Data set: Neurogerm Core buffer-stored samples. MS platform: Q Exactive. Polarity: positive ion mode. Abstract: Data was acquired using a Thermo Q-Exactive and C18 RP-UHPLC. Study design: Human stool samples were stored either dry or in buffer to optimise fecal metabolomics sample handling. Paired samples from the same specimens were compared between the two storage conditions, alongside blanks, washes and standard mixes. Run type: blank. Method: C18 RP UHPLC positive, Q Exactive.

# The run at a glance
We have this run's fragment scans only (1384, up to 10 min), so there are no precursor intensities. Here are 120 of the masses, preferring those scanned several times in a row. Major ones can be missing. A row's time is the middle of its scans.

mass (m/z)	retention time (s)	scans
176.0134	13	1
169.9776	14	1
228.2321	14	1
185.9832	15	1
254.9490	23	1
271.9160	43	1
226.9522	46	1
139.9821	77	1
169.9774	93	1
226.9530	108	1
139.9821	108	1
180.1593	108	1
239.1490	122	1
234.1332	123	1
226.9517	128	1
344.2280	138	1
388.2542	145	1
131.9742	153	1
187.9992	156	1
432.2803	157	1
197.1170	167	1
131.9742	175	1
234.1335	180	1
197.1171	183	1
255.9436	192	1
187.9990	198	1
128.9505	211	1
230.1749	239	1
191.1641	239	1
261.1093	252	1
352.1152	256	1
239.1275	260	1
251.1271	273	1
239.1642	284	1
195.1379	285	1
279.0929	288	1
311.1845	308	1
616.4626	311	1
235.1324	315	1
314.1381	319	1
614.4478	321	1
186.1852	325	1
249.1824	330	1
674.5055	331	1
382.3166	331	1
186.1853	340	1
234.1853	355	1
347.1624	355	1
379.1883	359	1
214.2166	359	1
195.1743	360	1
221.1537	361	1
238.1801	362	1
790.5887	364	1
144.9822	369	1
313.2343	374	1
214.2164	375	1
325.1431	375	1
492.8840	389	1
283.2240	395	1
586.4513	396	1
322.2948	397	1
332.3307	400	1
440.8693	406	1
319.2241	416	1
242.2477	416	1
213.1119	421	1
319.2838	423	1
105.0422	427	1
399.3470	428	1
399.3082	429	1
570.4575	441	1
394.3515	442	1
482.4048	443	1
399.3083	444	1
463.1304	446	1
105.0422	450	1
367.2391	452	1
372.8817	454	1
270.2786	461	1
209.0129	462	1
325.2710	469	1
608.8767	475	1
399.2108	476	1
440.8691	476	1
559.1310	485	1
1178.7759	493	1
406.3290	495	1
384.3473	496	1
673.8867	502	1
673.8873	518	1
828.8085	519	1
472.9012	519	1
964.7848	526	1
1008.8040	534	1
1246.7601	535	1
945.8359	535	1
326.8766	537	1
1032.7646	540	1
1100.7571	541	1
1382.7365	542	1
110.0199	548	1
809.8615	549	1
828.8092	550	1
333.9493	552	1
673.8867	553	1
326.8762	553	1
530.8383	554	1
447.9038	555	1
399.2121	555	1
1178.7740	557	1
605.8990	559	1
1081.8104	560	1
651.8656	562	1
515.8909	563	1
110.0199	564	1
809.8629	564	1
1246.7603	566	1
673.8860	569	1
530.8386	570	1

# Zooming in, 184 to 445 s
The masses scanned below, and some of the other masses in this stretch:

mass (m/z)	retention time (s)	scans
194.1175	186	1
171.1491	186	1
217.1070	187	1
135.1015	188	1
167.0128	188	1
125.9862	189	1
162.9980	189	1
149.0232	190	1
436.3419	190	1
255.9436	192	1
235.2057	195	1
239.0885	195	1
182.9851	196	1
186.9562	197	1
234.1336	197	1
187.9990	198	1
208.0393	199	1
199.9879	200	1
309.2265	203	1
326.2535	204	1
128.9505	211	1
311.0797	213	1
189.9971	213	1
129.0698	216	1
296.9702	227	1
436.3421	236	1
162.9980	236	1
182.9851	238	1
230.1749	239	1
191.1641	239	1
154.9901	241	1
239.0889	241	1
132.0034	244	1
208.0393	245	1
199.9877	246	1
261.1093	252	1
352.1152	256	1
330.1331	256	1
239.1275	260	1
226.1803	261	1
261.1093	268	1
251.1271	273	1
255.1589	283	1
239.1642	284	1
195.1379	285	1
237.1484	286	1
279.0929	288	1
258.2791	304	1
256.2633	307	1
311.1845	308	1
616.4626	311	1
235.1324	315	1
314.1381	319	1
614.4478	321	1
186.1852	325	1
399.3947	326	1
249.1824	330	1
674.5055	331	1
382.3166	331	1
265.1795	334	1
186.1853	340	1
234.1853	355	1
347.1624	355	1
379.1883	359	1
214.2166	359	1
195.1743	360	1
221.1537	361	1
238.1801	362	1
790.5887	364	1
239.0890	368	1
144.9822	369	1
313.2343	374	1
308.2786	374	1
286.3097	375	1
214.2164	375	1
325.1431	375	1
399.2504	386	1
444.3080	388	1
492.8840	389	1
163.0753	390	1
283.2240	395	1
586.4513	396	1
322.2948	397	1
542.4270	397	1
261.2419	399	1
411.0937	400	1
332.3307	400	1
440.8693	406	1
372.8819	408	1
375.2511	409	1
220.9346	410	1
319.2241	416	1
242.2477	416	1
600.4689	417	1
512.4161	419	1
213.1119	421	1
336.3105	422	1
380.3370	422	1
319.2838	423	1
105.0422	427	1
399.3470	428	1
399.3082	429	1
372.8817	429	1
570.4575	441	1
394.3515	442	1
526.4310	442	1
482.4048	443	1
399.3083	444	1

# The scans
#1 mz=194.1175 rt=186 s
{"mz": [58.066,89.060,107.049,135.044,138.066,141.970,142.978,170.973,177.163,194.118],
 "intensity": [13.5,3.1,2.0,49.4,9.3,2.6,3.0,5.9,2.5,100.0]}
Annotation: [M]+ of C11H16NO2; best candidate, uncertain: (4-carboxyphenyl)methyl-trimethylazanium, C[N+](C)(C)Cc1ccc(C(=O)O)cc1.
Chance of each structure for C11H16NO2 [M]+: (4-carboxyphenyl)methyl-trimethylazanium, C[N+](C)(C)Cc1ccc(C(=O)O)cc1: 55%; (3-carboxyphenyl)methyl-trimethylazanium, C[N+](C)(C)Cc1cccc(C(=O)O)c1: 6%; not listed: 39%
Peak assignments: 58.066 = C3H8N+; 107.049 = C7H7O+ (loss of C4H9NO); 135.044 = C8H7O2+ (loss of C3H9N); 194.118 = C11H16NO2+ (precursor)

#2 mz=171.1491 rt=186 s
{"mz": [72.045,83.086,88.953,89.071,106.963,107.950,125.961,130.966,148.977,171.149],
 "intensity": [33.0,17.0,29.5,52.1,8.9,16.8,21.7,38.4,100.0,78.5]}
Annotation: Ion formula probably C9H19N2O+. Some main peaks are unassigned, so the spectrum may be mixed.

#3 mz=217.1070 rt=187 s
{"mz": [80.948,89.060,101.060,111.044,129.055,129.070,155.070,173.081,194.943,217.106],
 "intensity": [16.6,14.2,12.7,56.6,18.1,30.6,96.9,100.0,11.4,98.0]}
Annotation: Tentatively Lactone G (AA-DEG), O=C1CCCCC(=O)OCCOCCO1 or a related isomer (C10H16O5, [M+H]+).
Chance of each structure for C10H16O5 [M+H]+: Lactone G (AA-DEG), O=C1CCCCC(=O)OCCOCCO1: 44%; not listed: 56%
Peak assignments: 89.060 = C4H9O2+; 101.060 = C5H9O2+; 111.044 = C6H7O2+; 129.055 = C6H9O3+ (loss of C4H8O2); 155.070 = C8H11O3+ (loss of C2H6O2); 173.081 = C8H13O4+ (loss of C2H4O); 217.106 = C10H17O5+ (precursor)

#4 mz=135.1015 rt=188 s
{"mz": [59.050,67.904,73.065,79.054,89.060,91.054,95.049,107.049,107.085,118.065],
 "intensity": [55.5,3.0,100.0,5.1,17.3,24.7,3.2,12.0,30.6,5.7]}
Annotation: Tentatively 2-(2-Ethoxyethoxy)ethanol, CCOCCOCCO or a related isomer (C6H14O3, [M+H]+). Likely class: Organooxygen compounds.
Chance of each structure for C6H14O3 [M+H]+: 2-(2-Ethoxyethoxy)ethanol, CCOCCOCCO: 44%; not listed: 56%
Peak assignments: 59.050 = C3H7O+ (loss of C3H8O2); 73.065 = C4H9O+ (loss of C2H6O2); 89.060 = C4H9O2+ (loss of C2H6O)

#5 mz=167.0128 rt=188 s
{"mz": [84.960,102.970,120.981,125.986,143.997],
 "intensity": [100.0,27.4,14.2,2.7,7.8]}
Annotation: Likely inorganic or metal-containing ion.

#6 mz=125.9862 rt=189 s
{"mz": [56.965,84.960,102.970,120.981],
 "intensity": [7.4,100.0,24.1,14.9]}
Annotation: Reads as calcium adduct ion (CaC3H4NO2+).

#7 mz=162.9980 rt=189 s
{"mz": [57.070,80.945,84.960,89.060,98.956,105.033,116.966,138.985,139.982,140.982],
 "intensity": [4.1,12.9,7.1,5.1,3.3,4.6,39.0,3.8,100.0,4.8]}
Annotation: Likely inorganic or metal-containing ion.

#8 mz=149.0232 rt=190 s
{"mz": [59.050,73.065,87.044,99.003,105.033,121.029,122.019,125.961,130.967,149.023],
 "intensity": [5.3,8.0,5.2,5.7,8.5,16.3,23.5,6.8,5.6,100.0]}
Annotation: Ion formula probably C8H5O3+. Possibly formed in the source.

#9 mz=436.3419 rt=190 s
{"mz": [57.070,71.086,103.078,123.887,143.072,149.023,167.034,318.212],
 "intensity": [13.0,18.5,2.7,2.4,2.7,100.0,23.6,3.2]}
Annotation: Ion C26H46NO4+, likely [M+NH4]+ of C26H42O4; structure open. Likely class: Benzene and substituted derivatives.
Chance of each structure for C26H42O4 [M+NH4]+: Dinonyl phthalate, CCCCCCCCCOC(=O)c1ccccc1C(=O)OCCCCCCCCC: 11%; Octyl decyl phthalate, CCCCCCCCCCOC(=O)c1ccccc1C(=O)OCCCCCCCC: 5%; 1-O-heptyl 2-O-undecyl benzene-1,2-dicarboxylate, CCCCCCCCCCCOC(=O)c1ccccc1C(=O)OCCCCCCC: 4%; bis(2-ethylheptyl) benzene-1,2-dicarboxylate, CCCCCC(CC)COC(=O)c1ccccc1C(=O)OCC(CC)CCCCC: 3%; not listed: 77%
Peak assignments: 57.070 = C4H9+; 71.086 = C5H11+; 149.023 = C8H5O3+; 167.034 = C8H7O4+

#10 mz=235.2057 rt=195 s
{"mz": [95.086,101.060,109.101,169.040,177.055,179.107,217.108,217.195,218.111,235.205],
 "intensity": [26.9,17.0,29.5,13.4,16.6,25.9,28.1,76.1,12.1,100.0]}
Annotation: Composition C16H27O+; not identified further.
Peak assignments: 95.086 = C7H11+; 109.101 = C8H13+; 217.195 = C16H25+ (loss of H2O); 235.205 = C16H27O+ (precursor)

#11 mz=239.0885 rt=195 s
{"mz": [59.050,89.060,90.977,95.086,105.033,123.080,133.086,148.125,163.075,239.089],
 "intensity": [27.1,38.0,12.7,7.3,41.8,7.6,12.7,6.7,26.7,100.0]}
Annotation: Ion formula probably C10H16NaO5+. This ion alone may not settle the call.
Peak assignments: 59.050 = C3H7O+; 89.060 = C4H9O2+; 95.086 = C7H11+; 105.033 = C7H5O+; 123.080 = C8H11O+; 133.086 = C6H13O3+; 163.075 = C10H11O2+; 239.089 = C10H16NaO5+ (precursor)

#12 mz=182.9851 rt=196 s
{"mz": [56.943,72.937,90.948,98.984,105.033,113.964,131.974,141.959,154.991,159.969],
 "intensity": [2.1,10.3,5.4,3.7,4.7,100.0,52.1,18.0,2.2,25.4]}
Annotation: Likely inorganic or metal-containing ion.

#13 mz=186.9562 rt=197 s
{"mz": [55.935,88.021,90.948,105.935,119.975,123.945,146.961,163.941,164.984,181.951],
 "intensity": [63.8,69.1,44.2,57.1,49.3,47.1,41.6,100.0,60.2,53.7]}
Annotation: Likely inorganic or metal-containing ion.

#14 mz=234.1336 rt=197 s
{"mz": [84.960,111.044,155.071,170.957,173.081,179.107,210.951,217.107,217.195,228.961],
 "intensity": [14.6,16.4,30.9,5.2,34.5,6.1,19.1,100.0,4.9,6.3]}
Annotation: [M+NH4]+ of C10H16O5; probably Lactone G (AA-DEG), O=C1CCCCC(=O)OCCOCCO1 or a near isomer.
Chance of each structure for C10H16O5 [M+NH4]+: Lactone G (AA-DEG), O=C1CCCCC(=O)OCCOCCO1: 30%; not listed: 70%
Peak assignments: 111.044 = C6H7O2+; 155.071 = C8H11O3+; 173.081 = C8H13O4+ (loss of C2H7NO); 217.107 = C10H17O5+ (loss of NH3)

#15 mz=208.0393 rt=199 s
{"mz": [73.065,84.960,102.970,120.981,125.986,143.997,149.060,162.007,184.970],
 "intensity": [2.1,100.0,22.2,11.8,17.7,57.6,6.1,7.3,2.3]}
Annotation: Reads as calcium adduct ion (CaC7H10N3O2+).

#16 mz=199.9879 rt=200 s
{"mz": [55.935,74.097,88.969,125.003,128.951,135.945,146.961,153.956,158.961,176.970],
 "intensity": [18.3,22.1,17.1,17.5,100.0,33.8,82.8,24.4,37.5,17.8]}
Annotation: Likely inorganic or metal-containing ion.

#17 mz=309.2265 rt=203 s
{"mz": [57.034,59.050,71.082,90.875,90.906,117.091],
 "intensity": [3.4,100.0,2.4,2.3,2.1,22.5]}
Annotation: Ion C15H33O6+, likely [M+H]+ of C15H32O6; structure open. Likely class: Organooxygen compounds.
Chance of each structure for C15H32O6 [M+H]+: PPG (5), CC(O)COC(C)COC(C)COC(C)COC(C)CO: 28%; CC(O)COCC(C)OC(C)COCC(C)OC(C)CO: 8%; CC(O)COC(C)COCC(C)OCC(C)OCC(C)O: 4%; OCCCOCCCOCCCOCCCOCCCO: 3%; not listed: 57%
Peak assignments: 59.050 = C3H7O+; 117.091 = C6H13O2+

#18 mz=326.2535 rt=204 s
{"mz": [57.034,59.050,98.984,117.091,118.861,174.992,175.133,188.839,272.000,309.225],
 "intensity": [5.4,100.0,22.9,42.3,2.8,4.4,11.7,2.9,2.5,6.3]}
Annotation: Elutes with scan 17, and together they fit one molecule, C15H32O6, as [M+H]+ there and [M+NH4]+ here. [M+NH4]+ of C15H32O6; best candidate, uncertain: PPG (5), CC(O)COC(C)COC(C)COC(C)COC(C)CO. Likely class: Organooxygen compounds.
Chance of each structure for C15H32O6 [M+NH4]+: PPG (5), CC(O)COC(C)COC(C)COC(C)COC(C)CO: 70%; OCCCOCCCOCCCOCCCOCCCO: 9%; CC(O)COCC(C)OC(C)COCC(C)OC(C)CO: 3%; not listed: 18%
Peak assignments: 57.034 = C3H5O+; 59.050 = C3H7O+; 117.091 = C6H13O2+; 175.133 = C9H19O3+; 309.225 = C15H33O6+ (loss of NH3)

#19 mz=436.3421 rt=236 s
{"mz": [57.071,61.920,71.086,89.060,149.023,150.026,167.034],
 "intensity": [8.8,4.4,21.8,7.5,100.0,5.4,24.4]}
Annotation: Ion C26H46NO4+, likely [M+NH4]+ of C26H42O4; structure open. Likely class: Benzene and substituted derivatives.
Chance of each structure for C26H42O4 [M+NH4]+: Dinonyl phthalate, CCCCCCCCCOC(=O)c1ccccc1C(=O)OCCCCCCCCC: 11%; Octyl decyl phthalate, CCCCCCCCCCOC(=O)c1ccccc1C(=O)OCCCCCCCC: 5%; 1-O-heptyl 2-O-undecyl benzene-1,2-dicarboxylate, CCCCCCCCCCCOC(=O)c1ccccc1C(=O)OCCCCCCC: 4%; bis(2-ethylheptyl) benzene-1,2-dicarboxylate, CCCCCC(CC)COC(=O)c1ccccc1C(=O)OCC(CC)CCCCC: 3%; not listed: 77%
Peak assignments: 57.071 = C4H9+; 71.086 = C5H11+; 149.023 = C8H5O3+; 167.034 = C8H7O4+

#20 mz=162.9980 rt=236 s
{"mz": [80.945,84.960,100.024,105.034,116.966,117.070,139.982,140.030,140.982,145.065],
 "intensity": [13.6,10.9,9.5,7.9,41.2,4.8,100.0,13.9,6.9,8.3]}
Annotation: Likely inorganic or metal-containing ion.

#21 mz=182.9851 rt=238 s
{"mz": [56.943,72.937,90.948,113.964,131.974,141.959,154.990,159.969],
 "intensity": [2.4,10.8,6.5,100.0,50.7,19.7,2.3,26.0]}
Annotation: Likely inorganic or metal-containing ion.

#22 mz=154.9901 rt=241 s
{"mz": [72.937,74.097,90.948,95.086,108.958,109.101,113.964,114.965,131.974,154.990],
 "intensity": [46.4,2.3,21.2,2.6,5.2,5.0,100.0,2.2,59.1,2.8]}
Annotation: Likely inorganic or metal-containing ion.

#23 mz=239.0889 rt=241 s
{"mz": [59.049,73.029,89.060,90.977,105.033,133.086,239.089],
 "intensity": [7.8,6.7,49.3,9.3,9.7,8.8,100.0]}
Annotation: Ion formula probably C10H16NaO5+. This ion alone may not settle the call.
Peak assignments: 59.049 = C3H7O+; 73.029 = C3H5O2+; 89.060 = C4H9O2+; 105.033 = C7H5O+; 133.086 = C6H13O3+; 239.089 = C10H16NaO5+ (precursor)

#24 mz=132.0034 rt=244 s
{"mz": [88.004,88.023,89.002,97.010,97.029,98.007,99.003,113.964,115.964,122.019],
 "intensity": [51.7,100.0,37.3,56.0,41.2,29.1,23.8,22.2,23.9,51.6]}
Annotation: No confident formula. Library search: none.

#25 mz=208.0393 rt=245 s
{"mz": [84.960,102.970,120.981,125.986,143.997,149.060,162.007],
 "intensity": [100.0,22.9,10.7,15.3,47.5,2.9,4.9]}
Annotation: Reads as calcium adduct ion (CaC7H10N3O2+).

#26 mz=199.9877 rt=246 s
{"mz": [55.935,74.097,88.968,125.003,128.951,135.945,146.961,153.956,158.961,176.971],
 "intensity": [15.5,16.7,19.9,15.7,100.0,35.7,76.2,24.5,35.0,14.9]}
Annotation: Likely inorganic or metal-containing ion.

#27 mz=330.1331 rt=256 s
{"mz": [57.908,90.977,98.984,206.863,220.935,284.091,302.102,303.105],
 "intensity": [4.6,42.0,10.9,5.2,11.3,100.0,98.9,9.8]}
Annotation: Ion C18H20NO5+, likely [M+H]+ of C18H19NO5; structure open.
Peak assignments: 284.091 = C16H14NO4+ (loss of C2H6O); 302.102 = C16H16NO5+ (loss of C2H4)

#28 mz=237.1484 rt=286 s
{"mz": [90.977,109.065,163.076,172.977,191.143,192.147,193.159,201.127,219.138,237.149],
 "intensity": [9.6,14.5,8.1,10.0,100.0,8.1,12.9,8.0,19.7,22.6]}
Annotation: Ion C14H21O3+, likely [M+H]+ of C14H20O3; structure open.
Peak assignments: 109.065 = C7H9O+; 163.076 = C10H11O2+ (loss of C4H10O); 191.143 = C13H19O+ (loss of CH2O2); 193.159 = C13H21O+ (loss of CO2); 201.127 = C14H17O+ (loss of 2 H2O); 219.138 = C14H19O2+ (loss of H2O); 237.149 = C14H21O3+ (precursor)

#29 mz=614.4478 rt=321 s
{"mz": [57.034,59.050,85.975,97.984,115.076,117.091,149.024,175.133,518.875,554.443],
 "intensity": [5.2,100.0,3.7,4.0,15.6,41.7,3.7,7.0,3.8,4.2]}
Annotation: Ion C30H64NO11+, likely [M+NH4]+ of C30H60O11; structure open. Likely class: Organooxygen compounds.
Chance of each structure for C30H60O11 [M+NH4]+: CC(O)COC(C)COC(C)COC(C)COC(C)COC(C)COC(C)COC(C)COC(C)COCC1CO1 (in silico): 16%; CC(CO)OCC(C)OCC(C)OCC(C)OCC(C)OCC(C)OCC(C)OCC(C)OCC(C)OCC1CO1 (in silico): 6%; not listed: 78%
Peak assignments: 57.034 = C3H5O+; 59.050 = C3H7O+; 115.076 = C6H11O2+; 117.091 = C6H13O2+; 175.133 = C9H19O3+

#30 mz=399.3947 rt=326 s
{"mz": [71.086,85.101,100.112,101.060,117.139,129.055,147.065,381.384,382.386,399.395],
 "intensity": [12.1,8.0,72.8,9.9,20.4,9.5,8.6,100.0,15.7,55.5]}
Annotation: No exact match. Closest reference: 3-hydroxyoctadecanoyl amylamine, CCCCCCCCCCCCCCCC(O)CC(=O)NCCCCC ([M+H]+ 370.3680), shifted by +29.0265 (+CH3N). (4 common, 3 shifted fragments) Formula C24H50N2O2, [M+H]+. The formula is firmer than the structure.
Peak assignments: 71.086 = C5H11+; 85.101 = C6H13+; 100.112 = C6H14N+; 117.139 = C6H17N2+; 381.384 = C24H49N2O+ (loss of H2O); 399.395 = C24H51N2O2+ (precursor)

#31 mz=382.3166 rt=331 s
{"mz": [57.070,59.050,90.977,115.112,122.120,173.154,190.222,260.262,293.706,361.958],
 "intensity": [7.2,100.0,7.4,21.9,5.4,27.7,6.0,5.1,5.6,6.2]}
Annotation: Ion C19H44NO6+, likely [M+NH4]+ of C19H40O6; structure open. Likely class: Organooxygen compounds.
Chance of each structure for C19H40O6 [M+NH4]+: 5,8,11,14-tetramethyl-4,7,10,13,16-pentaoxaicosan-2-ol, CCCCOCC(C)OCC(C)OCC(C)OCC(C)OCC(C)O: 21%; CCCCOC(C)COC(C)COC(C)COC(C)COC(C)CO: 10%; CC(C)COC(C)COC(C)COC(C)COC(C)COC(C)CO: 6%; not listed: 63%
Peak assignments: 57.070 = C4H9+; 59.050 = C3H7O+; 115.112 = C7H15O+; 173.154 = C10H21O2+

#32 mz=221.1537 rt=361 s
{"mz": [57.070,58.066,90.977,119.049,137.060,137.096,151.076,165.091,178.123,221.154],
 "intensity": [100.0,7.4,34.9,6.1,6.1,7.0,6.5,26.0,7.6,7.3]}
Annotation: Likely 2,6-Di-tert-butyl-1,4-benzoquinone, CC(C)(C)C1=CC(=O)C=C(C(C)(C)C)C1=O (C14H20O2, [M+H]+). Likely class: Prenol lipids.
Chance of each structure for C14H20O2 [M+H]+: 2,6-Di-tert-butyl-1,4-benzoquinone, CC(C)(C)C1=CC(=O)C=C(C(C)(C)C)C1=O: 79%; CC(C)(C)C1=CC(=O)C(C(C)(C)C)=CC1=O: 8%; not listed: 13%
Peak assignments: 57.070 = C4H9+ (piece *C(C)(C)C); 119.049 = C8H7O+; 137.060 = C8H9O2+ (loss of C6H12); 137.096 = C9H13O+ (loss of C5H8O); 151.076 = C9H11O2+ (loss of C5H10); 165.091 = C10H13O2+ (piece *C1=CC(=O)C=C(C(C)(C)C)C1=O); 221.154 = C14H21O2+ (precursor)

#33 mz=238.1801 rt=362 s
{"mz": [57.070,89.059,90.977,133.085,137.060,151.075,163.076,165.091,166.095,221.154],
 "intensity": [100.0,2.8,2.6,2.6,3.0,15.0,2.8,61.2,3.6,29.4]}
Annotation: Appears at about the same time as scan 32, and the two masses fit one molecule, C14H20O2, as [M+H]+ there and [M+NH4]+ here. So this ion is probably C14H24NO2+.
Peak assignments: 57.070 = C4H9+; 151.075 = C9H11O2+ (loss of C5H13N); 165.091 = C10H13O2+ (loss of C4H11N); 221.154 = C14H21O2+ (loss of NH3)

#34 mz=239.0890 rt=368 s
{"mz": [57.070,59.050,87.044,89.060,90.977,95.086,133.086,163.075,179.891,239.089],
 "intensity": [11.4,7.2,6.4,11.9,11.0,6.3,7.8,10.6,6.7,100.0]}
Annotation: Composition C10H16NaO5+; not identified further. This ion alone may not settle the call.
Peak assignments: 57.070 = C4H9+; 59.050 = C3H7O+; 87.044 = C4H7O2+; 89.060 = C4H9O2+; 95.086 = C7H11+; 133.086 = C6H13O3+; 163.075 = C10H11O2+; 239.089 = C10H16NaO5+ (precursor)

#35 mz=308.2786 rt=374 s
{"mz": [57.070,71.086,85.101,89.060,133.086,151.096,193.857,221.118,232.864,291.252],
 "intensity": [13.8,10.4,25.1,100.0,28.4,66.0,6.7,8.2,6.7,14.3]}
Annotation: Ion C16H38NO4+, likely [M+NH4]+ of C16H34O4; structure open. Likely class: Organooxygen compounds.
Chance of each structure for C16H34O4 [M+NH4]+: 2-[2-(2-decoxyethoxy)ethoxy]ethanol, CCCCCCCCCCOCCOCCOCCO: 49%; 2-[2-[2-(8-methylnonoxy)ethoxy]ethoxy]ethanol, CC(C)CCCCCCCOCCOCCOCCO: 14%; 2-[2-[2-(3-methylnonoxy)ethoxy]ethoxy]ethanol, CCCCCCC(C)CCOCCOCCOCCO: 6%; 2-[2-[2-(7-methylnonoxy)ethoxy]ethoxy]ethanol, CCC(C)CCCCCCOCCOCCOCCO: 4%; not listed: 27%
Peak assignments: 57.070 = C4H9+; 71.086 = C5H11+; 85.101 = C6H13+; 151.096 = C6H15O4+; 291.252 = C16H35O4+ (loss of NH3)

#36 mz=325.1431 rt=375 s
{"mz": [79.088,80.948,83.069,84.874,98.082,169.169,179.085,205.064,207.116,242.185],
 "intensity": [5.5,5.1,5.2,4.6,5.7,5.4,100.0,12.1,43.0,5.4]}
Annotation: Ion C20H21O4+, likely [M+H]+ of C20H20O4; structure open.
Peak assignments: 179.085 = C14H11+; 205.064 = C15H9O+; 207.116 = C16H15+

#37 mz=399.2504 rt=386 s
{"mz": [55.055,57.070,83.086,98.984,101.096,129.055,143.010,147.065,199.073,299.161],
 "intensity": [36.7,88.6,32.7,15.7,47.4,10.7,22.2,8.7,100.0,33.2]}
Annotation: Composition C18H40O7P+; not identified further. Likely class: Organic phosphoric acids and derivatives.
Peak assignments: 55.055 = C4H7+; 57.070 = C4H9+; 83.086 = C6H11+; 98.984 = H4O4P+; 101.096 = C6H13O+; 129.055 = C6H9O3+; 143.010 = C2H8O5P+; 147.065 = C6H11O4+; 199.073 = C6H16O5P+; 299.161 = C12H28O6P+

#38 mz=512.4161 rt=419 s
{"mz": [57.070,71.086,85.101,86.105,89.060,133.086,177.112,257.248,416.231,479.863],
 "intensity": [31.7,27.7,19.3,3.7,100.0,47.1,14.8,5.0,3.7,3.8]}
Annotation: Ion C26H58NO8+, likely [M+NH4]+ of C26H54O8; structure open. Likely class: Organooxygen compounds.
Chance of each structure for C26H54O8 [M+NH4]+: Dodecylheptaglycol, CCCCCCCCCCCCOCCOCCOCCOCCOCCOCCOCCO: 53%; not listed: 47%
Peak assignments: 57.070 = C4H9+; 71.086 = C5H11+; 85.101 = C6H13+; 89.060 = C4H9O2+; 133.086 = C6H13O3+; 177.112 = C8H17O4+; 257.248 = C16H33O2+

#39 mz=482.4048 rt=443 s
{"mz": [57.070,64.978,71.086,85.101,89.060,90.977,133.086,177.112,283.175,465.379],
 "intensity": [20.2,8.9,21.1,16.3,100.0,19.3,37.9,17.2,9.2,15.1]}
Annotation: Ion C25H56NO7+, likely [M+NH4]+ of C25H52O7; structure open. Likely class: Organooxygen compounds.
Peak assignments: 57.070 = C4H9+; 71.086 = C5H11+; 85.101 = C6H13+; 283.175 = C12H27O7+; 465.379 = C25H53O7+ (loss of NH3)

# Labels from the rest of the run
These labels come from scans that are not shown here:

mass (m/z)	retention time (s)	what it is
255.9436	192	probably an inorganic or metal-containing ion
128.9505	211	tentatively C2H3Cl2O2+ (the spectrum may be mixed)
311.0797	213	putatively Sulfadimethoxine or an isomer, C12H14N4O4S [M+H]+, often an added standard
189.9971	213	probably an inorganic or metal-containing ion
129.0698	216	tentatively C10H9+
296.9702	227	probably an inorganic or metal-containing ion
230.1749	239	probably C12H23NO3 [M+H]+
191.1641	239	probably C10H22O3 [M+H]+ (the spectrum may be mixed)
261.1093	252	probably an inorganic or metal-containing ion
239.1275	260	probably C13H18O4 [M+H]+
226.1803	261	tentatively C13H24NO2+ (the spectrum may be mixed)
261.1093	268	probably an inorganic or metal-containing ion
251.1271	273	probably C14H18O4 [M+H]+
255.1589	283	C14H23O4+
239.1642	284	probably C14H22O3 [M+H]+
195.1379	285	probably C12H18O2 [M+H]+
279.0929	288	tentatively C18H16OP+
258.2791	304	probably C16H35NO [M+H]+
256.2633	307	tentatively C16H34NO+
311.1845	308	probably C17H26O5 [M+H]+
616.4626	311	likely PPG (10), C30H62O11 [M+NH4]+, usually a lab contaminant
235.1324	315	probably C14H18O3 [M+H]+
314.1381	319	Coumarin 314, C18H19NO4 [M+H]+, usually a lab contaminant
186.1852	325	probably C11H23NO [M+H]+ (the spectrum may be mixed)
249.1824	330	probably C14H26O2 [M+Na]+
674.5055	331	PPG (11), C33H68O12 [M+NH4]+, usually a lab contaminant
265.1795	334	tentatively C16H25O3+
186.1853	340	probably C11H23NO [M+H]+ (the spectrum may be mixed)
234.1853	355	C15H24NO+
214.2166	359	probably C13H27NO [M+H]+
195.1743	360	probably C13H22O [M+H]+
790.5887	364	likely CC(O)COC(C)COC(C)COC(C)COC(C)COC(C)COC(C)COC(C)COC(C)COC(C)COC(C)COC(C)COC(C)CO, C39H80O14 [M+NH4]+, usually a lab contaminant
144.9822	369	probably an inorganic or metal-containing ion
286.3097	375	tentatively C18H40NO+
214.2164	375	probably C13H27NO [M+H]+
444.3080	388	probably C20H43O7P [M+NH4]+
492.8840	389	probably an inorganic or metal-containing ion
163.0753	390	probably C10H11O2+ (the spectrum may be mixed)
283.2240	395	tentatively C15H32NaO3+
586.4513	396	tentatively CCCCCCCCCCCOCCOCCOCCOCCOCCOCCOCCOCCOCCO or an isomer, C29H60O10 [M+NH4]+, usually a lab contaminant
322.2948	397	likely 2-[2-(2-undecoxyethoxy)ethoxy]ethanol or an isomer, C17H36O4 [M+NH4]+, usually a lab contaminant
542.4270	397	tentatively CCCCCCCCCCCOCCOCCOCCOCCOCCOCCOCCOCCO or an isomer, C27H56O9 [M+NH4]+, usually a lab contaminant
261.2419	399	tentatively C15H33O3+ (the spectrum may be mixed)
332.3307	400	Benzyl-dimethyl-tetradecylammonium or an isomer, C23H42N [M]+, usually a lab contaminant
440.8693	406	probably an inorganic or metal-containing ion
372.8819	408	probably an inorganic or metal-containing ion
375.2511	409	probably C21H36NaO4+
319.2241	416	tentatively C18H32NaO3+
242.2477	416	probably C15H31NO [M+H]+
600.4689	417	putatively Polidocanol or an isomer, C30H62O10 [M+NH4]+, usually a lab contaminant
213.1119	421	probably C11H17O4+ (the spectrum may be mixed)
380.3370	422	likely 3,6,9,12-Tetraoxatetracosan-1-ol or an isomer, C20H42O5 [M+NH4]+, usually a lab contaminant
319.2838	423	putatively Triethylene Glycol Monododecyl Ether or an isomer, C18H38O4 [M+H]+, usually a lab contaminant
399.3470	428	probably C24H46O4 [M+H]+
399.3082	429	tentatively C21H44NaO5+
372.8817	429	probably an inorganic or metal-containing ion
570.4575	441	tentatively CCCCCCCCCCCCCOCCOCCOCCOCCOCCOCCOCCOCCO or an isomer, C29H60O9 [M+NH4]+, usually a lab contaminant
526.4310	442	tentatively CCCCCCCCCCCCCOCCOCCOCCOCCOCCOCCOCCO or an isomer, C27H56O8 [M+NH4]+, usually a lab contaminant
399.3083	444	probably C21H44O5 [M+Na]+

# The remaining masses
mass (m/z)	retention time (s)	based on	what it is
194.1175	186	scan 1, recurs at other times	tentatively (4-carboxyphenyl)methyl-trimethylazanium, C11H16NO2 [M]+, usually a lab contaminant (perhaps background, or a peak's tail)
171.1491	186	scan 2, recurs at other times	tentatively C9H19N2O+ (the spectrum may be mixed) (perhaps background, or a peak's tail)
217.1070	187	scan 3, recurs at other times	tentatively Lactone G (AA-DEG) or an isomer, C10H16O5 [M+H]+, usually a lab contaminant (perhaps background, or a peak's tail)
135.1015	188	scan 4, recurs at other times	tentatively 2-(2-Ethoxyethoxy)ethanol or an isomer, C6H14O3 [M+H]+, usually a lab contaminant (perhaps background, or a peak's tail)
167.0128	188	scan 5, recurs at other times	probably an inorganic or metal-containing ion (perhaps background, or a peak's tail)
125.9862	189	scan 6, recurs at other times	probably a calcium adduct ion (perhaps background, or a peak's tail)
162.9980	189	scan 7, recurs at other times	probably an inorganic or metal-containing ion (perhaps background, or a peak's tail)
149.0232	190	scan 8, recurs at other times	tentatively C8H5O3+ (perhaps background, or a peak's tail)
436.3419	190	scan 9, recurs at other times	probably C26H42O4 [M+NH4]+ (perhaps background, or a peak's tail)
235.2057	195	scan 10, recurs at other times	C16H27O+ (perhaps background, or a peak's tail)
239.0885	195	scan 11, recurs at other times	tentatively C10H16NaO5+ (perhaps background, or a peak's tail)
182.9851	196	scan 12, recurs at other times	probably an inorganic or metal-containing ion (perhaps background, or a peak's tail)
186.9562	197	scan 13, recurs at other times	probably an inorganic or metal-containing ion (perhaps background, or a peak's tail)
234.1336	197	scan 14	likely Lactone G (AA-DEG) or an isomer, C10H16O5 [M+NH4]+, usually a lab contaminant
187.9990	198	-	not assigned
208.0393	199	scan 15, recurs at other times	probably a calcium adduct ion (perhaps background, or a peak's tail)
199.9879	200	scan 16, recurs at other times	probably an inorganic or metal-containing ion (perhaps background, or a peak's tail)
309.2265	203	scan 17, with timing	probably [M+H]+ of the molecule that gives 326.2535 (tentatively PPG (5)), usually a lab contaminant
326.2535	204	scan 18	tentatively PPG (5), C15H32O6 [M+NH4]+, usually a lab contaminant
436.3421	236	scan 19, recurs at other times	probably C26H42O4 [M+NH4]+ (perhaps background, or a peak's tail)
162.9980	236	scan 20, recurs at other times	probably an inorganic or metal-containing ion (perhaps background, or a peak's tail)
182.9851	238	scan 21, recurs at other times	probably an inorganic or metal-containing ion (perhaps background, or a peak's tail)
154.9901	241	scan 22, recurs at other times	probably an inorganic or metal-containing ion (perhaps background, or a peak's tail)
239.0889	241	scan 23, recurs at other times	tentatively C10H16NaO5+ (perhaps background, or a peak's tail)
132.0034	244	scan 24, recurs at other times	not assigned (perhaps background, or a peak's tail)
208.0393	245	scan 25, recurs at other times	probably a calcium adduct ion (perhaps background, or a peak's tail)
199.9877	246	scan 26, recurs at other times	probably an inorganic or metal-containing ion (perhaps background, or a peak's tail)
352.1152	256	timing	probably [M+Na]+ of the molecule that gives 330.1331 (C18H19NO5)
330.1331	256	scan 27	probably C18H19NO5 [M+H]+
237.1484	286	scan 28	probably C14H20O3 [M+H]+
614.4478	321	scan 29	probably C30H60O11 [M+NH4]+
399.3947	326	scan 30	probably C24H50N2O2 [M+H]+
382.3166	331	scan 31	probably C19H40O6 [M+NH4]+
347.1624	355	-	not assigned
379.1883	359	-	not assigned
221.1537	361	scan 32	likely 2,6-Di-tert-butyl-1,4-benzoquinone, C14H20O2 [M+H]+, usually a lab contaminant
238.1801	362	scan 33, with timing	probably [M+NH4]+ of the molecule that gives 221.1537 (likely 2,6-Di-tert-butyl-1,4-benzoquinone), usually a lab contaminant
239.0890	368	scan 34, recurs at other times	probably C10H16NaO5+ (perhaps background, or a peak's tail)
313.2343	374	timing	probably [M+Na]+ of the molecule that gives 308.2786 (C16H34O4)
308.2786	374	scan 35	probably C16H34O4 [M+NH4]+
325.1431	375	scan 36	probably C20H20O4 [M+H]+
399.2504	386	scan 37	C18H40O7P+
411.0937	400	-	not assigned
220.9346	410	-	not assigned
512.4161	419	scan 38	probably C26H54O8 [M+NH4]+
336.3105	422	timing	probably [M+NH4]+ of the molecule that gives 319.2838 (putatively Triethylene Glycol Monododecyl Ether or an isomer), usually a lab contaminant
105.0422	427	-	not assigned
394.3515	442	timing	probably [M+NH4]+ of the molecule that gives 399.3083 (C21H44O5)
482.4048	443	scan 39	probably C25H52O7 [M+NH4]+, in a PEG-type series, so probably a contaminant

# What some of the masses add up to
- At 204 s, 2 masses probably come from one molecule, tentatively PPG (5) (C15H32O6), usually a lab contaminant: 326.2535 [M+NH4]+ and 309.2265 [M+H]+.
- At 256 s, 2 masses probably come from one molecule, C18H19NO5: 330.1331 [M+H]+ and 352.1152 [M+Na]+.
- At 361 s, 2 masses probably come from one molecule, likely 2,6-Di-tert-butyl-1,4-benzoquinone (C14H20O2), usually a lab contaminant: 221.1537 [M+H]+ and 238.1801 [M+NH4]+.
- At 374 s, 2 masses probably come from one molecule, C16H34O4: 308.2786 [M+NH4]+ and 313.2343 [M+Na]+.
- At 423 s, 2 masses probably come from one molecule, putatively Triethylene Glycol Monododecyl Ether or an isomer (C18H38O4), usually a lab contaminant: 319.2838 [M+H]+ and 336.3105 [M+NH4]+.
- At 444 s, 2 masses probably come from one molecule, C21H44O5: 399.3083 [M+Na]+ and 394.3515 [M+NH4]+.